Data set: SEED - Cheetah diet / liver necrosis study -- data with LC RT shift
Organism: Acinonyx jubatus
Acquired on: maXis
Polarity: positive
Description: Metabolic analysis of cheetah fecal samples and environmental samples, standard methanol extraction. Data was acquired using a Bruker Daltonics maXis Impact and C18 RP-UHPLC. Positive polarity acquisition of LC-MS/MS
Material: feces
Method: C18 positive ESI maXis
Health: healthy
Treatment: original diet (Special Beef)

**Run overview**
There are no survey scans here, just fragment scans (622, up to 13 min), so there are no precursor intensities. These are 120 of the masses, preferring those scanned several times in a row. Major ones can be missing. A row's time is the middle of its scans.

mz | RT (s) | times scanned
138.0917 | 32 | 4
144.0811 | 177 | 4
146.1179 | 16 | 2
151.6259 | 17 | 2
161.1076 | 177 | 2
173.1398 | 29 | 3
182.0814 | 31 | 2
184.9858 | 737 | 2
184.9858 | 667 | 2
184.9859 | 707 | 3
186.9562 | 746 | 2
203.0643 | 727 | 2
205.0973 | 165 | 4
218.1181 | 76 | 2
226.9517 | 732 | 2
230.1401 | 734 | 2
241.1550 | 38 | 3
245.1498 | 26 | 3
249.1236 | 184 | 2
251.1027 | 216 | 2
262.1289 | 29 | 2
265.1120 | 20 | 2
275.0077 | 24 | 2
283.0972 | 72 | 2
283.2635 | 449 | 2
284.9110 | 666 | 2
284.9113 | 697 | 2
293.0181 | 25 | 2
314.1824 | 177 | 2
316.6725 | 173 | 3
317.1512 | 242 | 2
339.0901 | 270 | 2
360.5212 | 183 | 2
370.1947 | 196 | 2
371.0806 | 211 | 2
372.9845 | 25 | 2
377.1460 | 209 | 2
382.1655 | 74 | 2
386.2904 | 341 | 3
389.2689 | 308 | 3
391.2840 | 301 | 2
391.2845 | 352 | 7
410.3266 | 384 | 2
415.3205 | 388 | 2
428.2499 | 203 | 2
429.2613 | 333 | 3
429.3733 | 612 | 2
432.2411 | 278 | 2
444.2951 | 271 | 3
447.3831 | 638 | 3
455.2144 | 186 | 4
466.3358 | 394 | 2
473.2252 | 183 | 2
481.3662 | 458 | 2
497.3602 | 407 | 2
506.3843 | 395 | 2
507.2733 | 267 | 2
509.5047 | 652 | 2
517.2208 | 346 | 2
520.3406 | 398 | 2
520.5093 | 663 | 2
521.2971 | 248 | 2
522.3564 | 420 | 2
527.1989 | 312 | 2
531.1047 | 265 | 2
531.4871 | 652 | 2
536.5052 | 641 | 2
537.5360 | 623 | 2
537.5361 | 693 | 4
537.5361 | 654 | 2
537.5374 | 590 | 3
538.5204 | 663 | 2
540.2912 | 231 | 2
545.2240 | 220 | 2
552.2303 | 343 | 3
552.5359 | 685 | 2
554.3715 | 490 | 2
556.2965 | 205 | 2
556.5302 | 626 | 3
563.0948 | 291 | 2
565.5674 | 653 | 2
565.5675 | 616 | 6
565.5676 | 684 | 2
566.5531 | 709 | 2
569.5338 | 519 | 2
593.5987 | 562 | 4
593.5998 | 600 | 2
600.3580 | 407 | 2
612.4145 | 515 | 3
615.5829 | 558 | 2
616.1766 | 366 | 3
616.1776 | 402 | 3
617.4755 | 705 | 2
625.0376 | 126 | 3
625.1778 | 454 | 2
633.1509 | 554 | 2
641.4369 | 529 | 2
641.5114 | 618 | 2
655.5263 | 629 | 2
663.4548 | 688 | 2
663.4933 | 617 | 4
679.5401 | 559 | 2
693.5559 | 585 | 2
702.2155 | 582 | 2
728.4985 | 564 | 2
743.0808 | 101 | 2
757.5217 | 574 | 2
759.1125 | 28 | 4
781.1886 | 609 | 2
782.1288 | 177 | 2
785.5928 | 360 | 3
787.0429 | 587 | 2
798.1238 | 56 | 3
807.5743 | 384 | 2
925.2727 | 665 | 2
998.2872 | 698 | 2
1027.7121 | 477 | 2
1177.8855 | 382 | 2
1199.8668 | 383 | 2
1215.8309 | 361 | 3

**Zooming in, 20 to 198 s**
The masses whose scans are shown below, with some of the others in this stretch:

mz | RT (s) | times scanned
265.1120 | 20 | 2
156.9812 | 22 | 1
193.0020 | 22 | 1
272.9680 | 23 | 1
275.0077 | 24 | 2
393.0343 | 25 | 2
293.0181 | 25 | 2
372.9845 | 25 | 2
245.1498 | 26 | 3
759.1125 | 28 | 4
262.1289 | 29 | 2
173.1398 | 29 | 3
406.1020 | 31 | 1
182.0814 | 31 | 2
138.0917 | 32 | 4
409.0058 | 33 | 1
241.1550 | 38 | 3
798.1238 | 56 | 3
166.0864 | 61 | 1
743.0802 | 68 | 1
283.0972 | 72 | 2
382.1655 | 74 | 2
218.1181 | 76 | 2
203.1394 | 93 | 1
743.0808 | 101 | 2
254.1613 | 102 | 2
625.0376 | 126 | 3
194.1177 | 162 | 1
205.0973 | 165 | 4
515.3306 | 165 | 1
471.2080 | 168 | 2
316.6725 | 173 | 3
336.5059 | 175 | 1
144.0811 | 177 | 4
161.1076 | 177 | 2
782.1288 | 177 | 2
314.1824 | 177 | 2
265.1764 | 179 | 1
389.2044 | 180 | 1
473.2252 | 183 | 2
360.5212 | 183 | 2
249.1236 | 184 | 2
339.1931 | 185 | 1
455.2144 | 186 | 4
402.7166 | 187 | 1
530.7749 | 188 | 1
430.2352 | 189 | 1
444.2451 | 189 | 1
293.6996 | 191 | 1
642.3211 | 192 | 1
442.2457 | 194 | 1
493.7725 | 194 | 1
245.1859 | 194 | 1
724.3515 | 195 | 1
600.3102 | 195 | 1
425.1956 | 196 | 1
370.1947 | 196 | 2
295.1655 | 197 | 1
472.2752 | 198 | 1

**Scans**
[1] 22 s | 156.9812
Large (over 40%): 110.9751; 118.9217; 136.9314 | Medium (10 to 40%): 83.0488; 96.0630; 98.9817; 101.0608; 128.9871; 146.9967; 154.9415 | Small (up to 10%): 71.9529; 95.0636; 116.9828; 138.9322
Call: Reads as inorganic or metal-containing ion.

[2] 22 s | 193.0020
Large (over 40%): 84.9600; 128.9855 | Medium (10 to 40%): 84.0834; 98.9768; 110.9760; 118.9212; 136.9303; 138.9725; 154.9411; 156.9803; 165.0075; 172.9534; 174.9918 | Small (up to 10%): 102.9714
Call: Reads as inorganic or metal-containing ion.

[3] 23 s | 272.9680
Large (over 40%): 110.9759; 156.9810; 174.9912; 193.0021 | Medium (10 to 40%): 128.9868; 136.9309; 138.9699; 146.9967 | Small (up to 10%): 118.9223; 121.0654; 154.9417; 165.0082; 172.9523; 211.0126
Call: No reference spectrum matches. No confident formula. Losses from the precursor: HPO3 to 193.0021, H3PO4 to 174.9912.

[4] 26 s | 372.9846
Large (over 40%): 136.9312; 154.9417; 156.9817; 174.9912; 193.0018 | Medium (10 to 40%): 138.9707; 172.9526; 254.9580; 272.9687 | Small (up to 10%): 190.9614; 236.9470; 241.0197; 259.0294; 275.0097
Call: Reads as inorganic or metal-containing ion.

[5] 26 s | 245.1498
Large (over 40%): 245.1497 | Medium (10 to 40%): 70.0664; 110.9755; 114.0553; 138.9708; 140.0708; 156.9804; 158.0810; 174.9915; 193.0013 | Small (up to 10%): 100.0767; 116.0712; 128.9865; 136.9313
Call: Composition C11H21N2O4+; not identified further. This scan alone may not settle the call.

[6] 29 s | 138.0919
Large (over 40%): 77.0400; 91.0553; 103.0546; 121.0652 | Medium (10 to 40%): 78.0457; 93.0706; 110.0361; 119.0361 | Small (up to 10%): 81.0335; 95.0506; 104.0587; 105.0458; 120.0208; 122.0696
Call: Composition C8H12NO+; not identified further. This scan alone may not settle the call.
Peak formulas, by exact mass:
- 121.0652 = C8H9O+
- 103.0546 = C8H7+
- 93.0706 = C7H9+
- 91.0553 = C7H7+
- 81.0335 = C5H5O+

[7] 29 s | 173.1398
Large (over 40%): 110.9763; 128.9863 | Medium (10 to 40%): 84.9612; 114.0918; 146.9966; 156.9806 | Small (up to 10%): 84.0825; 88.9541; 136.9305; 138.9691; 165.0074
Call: Composition C7H17N4O+; not identified further. This scan alone may not settle the call. Much of the strong signal is not assigned to this ion.

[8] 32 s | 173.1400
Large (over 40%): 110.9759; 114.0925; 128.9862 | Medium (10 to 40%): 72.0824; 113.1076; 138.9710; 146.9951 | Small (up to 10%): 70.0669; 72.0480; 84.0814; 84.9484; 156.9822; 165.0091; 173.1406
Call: Composition C7H17N4O+; not identified further. This scan alone may not settle the call. Much of the strong signal is not assigned to this ion.

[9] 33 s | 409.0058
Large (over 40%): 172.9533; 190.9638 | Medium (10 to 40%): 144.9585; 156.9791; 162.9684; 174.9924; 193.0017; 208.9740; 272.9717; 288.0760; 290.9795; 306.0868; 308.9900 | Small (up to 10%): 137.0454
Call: Reads as inorganic or metal-containing ion.

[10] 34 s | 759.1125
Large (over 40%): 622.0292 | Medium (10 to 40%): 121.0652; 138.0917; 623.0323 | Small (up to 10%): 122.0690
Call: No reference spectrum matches. No confident formula. Fragments with one fitting formula: 138.0917 C8H12NO+, 121.0652 C8H9O+.

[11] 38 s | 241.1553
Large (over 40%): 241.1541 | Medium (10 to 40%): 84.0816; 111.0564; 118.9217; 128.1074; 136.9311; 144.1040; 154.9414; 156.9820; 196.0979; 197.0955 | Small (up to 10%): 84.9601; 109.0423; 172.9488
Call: Best ion formula, uncertain: C12H21N2O3+. This scan alone may not settle the call.

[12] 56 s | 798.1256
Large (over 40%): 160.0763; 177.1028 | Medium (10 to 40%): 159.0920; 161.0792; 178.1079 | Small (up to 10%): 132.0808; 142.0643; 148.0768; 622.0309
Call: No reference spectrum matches. No confident formula. Fragments with one fitting formula: 159.0920 C10H11N2+, 132.0808 C9H10N+.

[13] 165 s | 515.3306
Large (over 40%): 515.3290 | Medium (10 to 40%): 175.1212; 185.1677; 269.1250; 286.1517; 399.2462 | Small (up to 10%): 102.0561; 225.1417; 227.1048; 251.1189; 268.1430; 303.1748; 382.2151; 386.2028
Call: Best ion formula, uncertain: C22H43N8O6+. The call may need more than this one scan.
Peak formulas, by exact mass:
- 515.3290 = C22H43N8O6+ precursor
- 399.2462 = C16H31N8O4+
- 286.1517 = C11H20N5O4+
- 269.1250 = C11H17N4O4+
- 251.1189 = C16H15N2O+
- 227.1048 = C11H11N6+
- 102.0561 = C4H8NO2+

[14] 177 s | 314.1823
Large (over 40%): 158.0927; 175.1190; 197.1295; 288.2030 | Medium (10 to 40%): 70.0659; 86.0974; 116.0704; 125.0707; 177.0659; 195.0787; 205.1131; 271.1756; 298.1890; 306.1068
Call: Best ion formula, uncertain: C13H24N5O4+. The call may need more than this one scan.
Peak formulas, by exact mass:
- 197.1295 = C10H17N2O2+
- 195.0787 = C12H9N3+•
- 175.1190 = C6H15N4O2+
- 158.0927 = C6H12N3O2+
- 125.0707 = C6H9N2O+
- 116.0704 = C5H10NO2+
- 86.0974 = C5H12N+
- 70.0659 = C4H8N+

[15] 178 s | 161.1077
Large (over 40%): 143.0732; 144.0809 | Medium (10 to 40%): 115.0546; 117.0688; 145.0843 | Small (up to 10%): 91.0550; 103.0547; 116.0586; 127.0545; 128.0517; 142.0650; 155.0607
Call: Likely Tryptamine, NCCc1c[nH]c2ccccc12 (C10H12N2, [M+H]+). Likely class: Indoles and derivatives.
Peak formulas, by exact mass:
- 144.0809 = C10H10N+
- 143.0732 = C10H9N+•
- 115.0546 = C9H7+
- 103.0547 = C8H7+
- 91.0550 = C7H7+
Ranked candidates for C10H12N2 [M+H]+:
- Tryptamine, NCCc1c[nH]c2ccccc12: 0.83
- other: 0.17

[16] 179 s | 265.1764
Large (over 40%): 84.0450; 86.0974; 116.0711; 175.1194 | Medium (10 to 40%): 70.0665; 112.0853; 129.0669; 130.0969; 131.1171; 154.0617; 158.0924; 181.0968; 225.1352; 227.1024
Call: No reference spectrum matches. No confident formula. Fragments with one fitting formula: 116.0711 C5H10NO2+.

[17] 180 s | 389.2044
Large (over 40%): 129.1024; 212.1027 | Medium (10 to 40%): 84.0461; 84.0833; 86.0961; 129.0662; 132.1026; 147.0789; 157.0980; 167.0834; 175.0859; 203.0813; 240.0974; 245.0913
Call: C16H29N4O7+; most likely C16H28N4O7 as [M+H]+. No structure assigned. This scan alone may not settle the call.
Peak formulas, by exact mass:
- 240.0974 = C10H14N3O4+
- 212.1027 = C9H14N3O3+
- 203.0813 = C11H11N2O2+
- 157.0980 = C7H13N2O2+
- 147.0789 = C8H9N3+•
- 132.1026 = C6H14NO2+
- 129.1024 = C6H13N2O+
- 129.0662 = C5H9N2O2+
- 86.0961 = C5H12N+

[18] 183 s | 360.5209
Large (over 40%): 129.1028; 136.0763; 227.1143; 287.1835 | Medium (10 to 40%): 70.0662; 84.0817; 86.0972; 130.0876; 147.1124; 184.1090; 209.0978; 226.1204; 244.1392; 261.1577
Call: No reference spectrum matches. No confident formula. Fragments with one fitting formula: 136.0763 C8H10NO+, 129.1028 C6H13N2O+, 86.0972 C5H12N+, 84.0817 C5H10N+. Often a marker: 136.0763 (tyrosine immonium), 86.0972 (leucine or isoleucine immonium), 84.0817 (lysine or pipecolate immonium); isomers are possible.

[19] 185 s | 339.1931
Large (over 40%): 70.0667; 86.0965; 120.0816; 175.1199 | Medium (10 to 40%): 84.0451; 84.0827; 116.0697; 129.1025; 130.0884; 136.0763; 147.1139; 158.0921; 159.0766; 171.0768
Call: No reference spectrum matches. No confident formula. Fragments with one fitting formula: 171.0768 C7H11N2O3+, 159.0766 C6H11N2O3+, 136.0763 C8H10NO+, 129.1025 C6H13N2O+, 120.0816 C8H10N+, 86.0965 C5H12N+, 84.0451 C4H6NO+. Often a marker: 136.0763 (tyrosine immonium), 120.0816 (phenylalanine immonium), 86.0965 (leucine or isoleucine immonium); isomers are possible.

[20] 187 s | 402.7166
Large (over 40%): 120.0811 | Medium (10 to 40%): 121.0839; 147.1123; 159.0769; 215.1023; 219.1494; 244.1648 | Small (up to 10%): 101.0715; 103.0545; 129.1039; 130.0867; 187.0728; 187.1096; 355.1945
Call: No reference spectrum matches. No confident formula. Fragments with one fitting formula: 159.0769 C6H11N2O3+, 130.0867 C6H12NO2+, 120.0811 C8H10N+, 103.0545 C8H7+, 101.0715 C4H9N2O+. Often a marker: 120.0811 (phenylalanine immonium); isomers are possible.

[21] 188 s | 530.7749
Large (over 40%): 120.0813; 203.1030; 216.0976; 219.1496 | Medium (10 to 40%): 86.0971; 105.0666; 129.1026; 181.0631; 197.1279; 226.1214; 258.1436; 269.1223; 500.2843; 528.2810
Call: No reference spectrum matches. No confident formula. Fragments with one fitting formula: 129.1026 C6H13N2O+, 120.0813 C8H10N+, 105.0666 C3H9N2O2+, 86.0971 C5H12N+. Often a marker: 120.0813 (phenylalanine immonium), 86.0971 (leucine or isoleucine immonium); isomers are possible.

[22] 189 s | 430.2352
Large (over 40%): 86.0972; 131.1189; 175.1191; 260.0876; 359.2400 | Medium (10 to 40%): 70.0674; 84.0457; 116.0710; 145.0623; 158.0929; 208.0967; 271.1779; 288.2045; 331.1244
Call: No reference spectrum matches. No confident formula. Fragments with one fitting formula: 158.0929 C6H12N3O2+, 131.1189 C6H15N2O+, 116.0710 C5H10NO2+, 86.0972 C5H12N+. Often a marker: 86.0972 (leucine or isoleucine immonium); isomers are possible.

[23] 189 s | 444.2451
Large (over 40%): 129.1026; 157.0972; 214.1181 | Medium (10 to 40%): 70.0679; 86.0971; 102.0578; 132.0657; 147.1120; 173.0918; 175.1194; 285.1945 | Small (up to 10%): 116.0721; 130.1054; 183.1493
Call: C19H34N5O7+; most likely C19H33N5O7 as [M+H]+. No structure assigned.
Peak formulas, by exact mass:
- 214.1181 = C9H16N3O3+
- 183.1493 = C10H19N2O+
- 175.1194 = C6H15N4O2+
- 173.0918 = C7H13N2O3+
- 157.0972 = C7H13N2O2+
- 132.0657 = C5H10NO3+
- 129.1026 = C6H13N2O+
- 86.0971 = C5H12N+
Ranked candidates for C19H33N5O7 [M+H]+:
- CC(C)C(NC(=O)CN)C(=O)NCC(=O)NC(C(=O)N1CC(O)CC1C(=O)O)C(C)C (in silico): 0.15
- other: 0.85

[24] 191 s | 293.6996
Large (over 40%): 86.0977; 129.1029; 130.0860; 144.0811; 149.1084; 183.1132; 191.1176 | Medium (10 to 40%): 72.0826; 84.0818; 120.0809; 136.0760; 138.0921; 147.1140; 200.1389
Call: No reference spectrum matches. No confident formula.

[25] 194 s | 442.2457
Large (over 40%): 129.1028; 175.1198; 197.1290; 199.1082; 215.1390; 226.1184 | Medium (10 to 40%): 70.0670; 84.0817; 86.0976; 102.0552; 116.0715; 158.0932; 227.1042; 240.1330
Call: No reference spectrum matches. Tentative formulas, best first: C23H32N5O4+, score 0.08. Fragments with one fitting formula: 129.1028 C6H13N2O+, 116.0715 C5H10NO2+, 102.0552 C4H8NO2+.

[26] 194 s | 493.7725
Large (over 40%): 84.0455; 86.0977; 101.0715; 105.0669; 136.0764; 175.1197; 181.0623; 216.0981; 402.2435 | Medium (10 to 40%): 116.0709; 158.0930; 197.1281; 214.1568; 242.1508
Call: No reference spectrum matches. No confident formula. Fragments with one fitting formula: 136.0764 C8H10NO+, 116.0709 C5H10NO2+, 101.0715 C4H9N2O+. Often a marker: 136.0764 (tyrosine immonium); isomers are possible.

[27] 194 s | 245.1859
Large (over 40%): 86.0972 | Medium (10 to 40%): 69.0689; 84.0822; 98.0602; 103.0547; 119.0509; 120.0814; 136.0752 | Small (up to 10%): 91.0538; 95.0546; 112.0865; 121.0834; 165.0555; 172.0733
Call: Tentatively H-Leu-Ile-OH, CCC(C)C(NC(=O)C(N)CC(C)C)C(=O)O or a related isomer (C12H24N2O3, [M+H]+). Likely class: Carboxylic acids and derivatives. This scan alone may not settle the call.
Peak formulas, by exact mass:
- 120.0814 = C8H10N+
- 103.0547 = C8H7+
- 98.0602 = C5H8NO+
- 91.0538 = C7H7+
- 86.0972 = C5H12N+

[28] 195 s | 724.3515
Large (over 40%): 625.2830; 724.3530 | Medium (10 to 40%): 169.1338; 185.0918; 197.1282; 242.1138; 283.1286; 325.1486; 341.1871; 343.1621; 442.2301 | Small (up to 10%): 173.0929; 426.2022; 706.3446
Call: C32H50N7O12+; most likely C32H49N7O12 as [M+H]+. No structure assigned. This scan alone may not settle the call.
Peak formulas, by exact mass:
- 724.3530 = C32H50N7O12+ precursor
- 706.3446 = C32H48N7O11+
- 625.2830 = C27H41N6O11+
- 426.2022 = C23H28N3O5+
- 341.1871 = C20H25N2O3+
- 283.1286 = C13H19N2O5+
- 242.1138 = C10H16N3O4+
- 197.1282 = C10H17N2O2+
- 185.0918 = C8H13N2O3+
- 173.0929 = C7H13N2O3+
- 169.1338 = C9H17N2O+
Ranked candidates for C32H49N7O12 [M+H]+:
- CC(C)C(N)C(=O)N1CCCC1C(=O)NC(CO)C(=O)NCC(=O)NC(C(=O)NC(C(=O)NC(Cc1ccc(O)cc1)C(=O)O)C(C)O)C(C)O (in silico): 0.15
- other: 0.85

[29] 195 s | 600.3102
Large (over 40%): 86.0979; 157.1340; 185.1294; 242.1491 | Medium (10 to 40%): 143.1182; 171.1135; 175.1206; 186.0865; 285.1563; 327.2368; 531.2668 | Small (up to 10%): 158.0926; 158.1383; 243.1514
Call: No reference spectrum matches. No confident formula. Fragments with one fitting formula: 171.1135 C8H15N2O2+, 158.0926 C6H12N3O2+, 157.1340 C8H17N2O+, 143.1182 C7H15N2O+.

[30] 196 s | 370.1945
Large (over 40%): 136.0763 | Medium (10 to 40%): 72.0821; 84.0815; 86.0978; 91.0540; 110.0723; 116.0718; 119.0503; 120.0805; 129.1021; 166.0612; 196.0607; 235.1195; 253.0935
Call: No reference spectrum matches. No confident formula. Fragments with one fitting formula: 136.0763 C8H10NO+, 120.0805 C8H10N+, 91.0540 C7H7+, 84.0815 C5H10N+. Often a marker: 136.0763 (tyrosine immonium); isomers are possible.

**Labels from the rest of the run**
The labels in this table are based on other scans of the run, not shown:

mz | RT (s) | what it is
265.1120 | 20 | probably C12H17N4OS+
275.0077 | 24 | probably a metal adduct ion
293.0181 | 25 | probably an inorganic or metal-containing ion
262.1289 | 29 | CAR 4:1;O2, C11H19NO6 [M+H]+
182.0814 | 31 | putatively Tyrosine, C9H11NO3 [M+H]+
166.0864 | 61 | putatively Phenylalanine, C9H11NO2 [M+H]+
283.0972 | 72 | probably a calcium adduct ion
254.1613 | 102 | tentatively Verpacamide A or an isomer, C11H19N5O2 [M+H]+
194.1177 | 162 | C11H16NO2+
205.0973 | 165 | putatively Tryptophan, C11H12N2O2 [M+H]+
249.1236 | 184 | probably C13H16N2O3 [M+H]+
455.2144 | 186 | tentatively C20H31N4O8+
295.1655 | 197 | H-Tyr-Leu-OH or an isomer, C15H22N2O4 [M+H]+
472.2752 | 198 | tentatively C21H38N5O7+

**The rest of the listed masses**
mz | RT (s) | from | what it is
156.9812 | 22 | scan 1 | probably an inorganic or metal-containing ion
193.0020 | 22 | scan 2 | probably an inorganic or metal-containing ion
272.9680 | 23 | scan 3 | not assigned
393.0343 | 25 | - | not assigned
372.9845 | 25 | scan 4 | probably an inorganic or metal-containing ion
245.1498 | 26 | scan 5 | probably C11H21N2O4+
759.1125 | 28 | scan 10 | not assigned
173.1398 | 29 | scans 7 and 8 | probably C7H17N4O+ (the spectrum may be mixed)
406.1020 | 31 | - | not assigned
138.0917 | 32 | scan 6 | probably C8H12NO+
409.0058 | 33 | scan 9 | probably an inorganic or metal-containing ion
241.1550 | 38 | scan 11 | tentatively C12H21N2O3+
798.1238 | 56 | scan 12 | not assigned
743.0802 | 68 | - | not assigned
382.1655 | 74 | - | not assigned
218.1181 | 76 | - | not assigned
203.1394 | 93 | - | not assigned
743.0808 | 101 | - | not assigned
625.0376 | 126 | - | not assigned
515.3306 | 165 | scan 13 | tentatively C22H43N8O6+
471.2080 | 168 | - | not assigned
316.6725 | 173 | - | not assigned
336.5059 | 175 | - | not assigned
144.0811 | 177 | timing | probably [M+H-NH3]+ of the molecule that gives 161.1076 (likely Tryptamine)
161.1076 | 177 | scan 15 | likely Tryptamine, C10H12N2 [M+H]+
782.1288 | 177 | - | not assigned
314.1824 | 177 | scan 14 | tentatively C13H24N5O4+
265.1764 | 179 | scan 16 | not assigned
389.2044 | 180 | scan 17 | probably C16H28N4O7 [M+H]+
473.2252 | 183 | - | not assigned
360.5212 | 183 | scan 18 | not assigned
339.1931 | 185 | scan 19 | not assigned
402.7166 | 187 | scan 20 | not assigned
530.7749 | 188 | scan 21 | not assigned
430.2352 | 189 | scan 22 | not assigned
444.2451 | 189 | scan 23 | probably C19H33N5O7 [M+H]+
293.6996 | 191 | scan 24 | not assigned
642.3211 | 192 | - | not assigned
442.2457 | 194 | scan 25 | not assigned
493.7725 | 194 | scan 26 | not assigned
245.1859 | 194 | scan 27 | tentatively H-Leu-Ile-OH or an isomer, C12H24N2O3 [M+H]+
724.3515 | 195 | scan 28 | probably C32H49N7O12 [M+H]+
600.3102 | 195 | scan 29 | not assigned
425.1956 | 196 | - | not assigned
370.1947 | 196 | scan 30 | not assigned

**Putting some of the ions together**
- At 177 s, 2 masses probably come from one molecule, likely Tryptamine (C10H12N2): 161.1076 [M+H]+ and 144.0811 [M+H-NH3]+.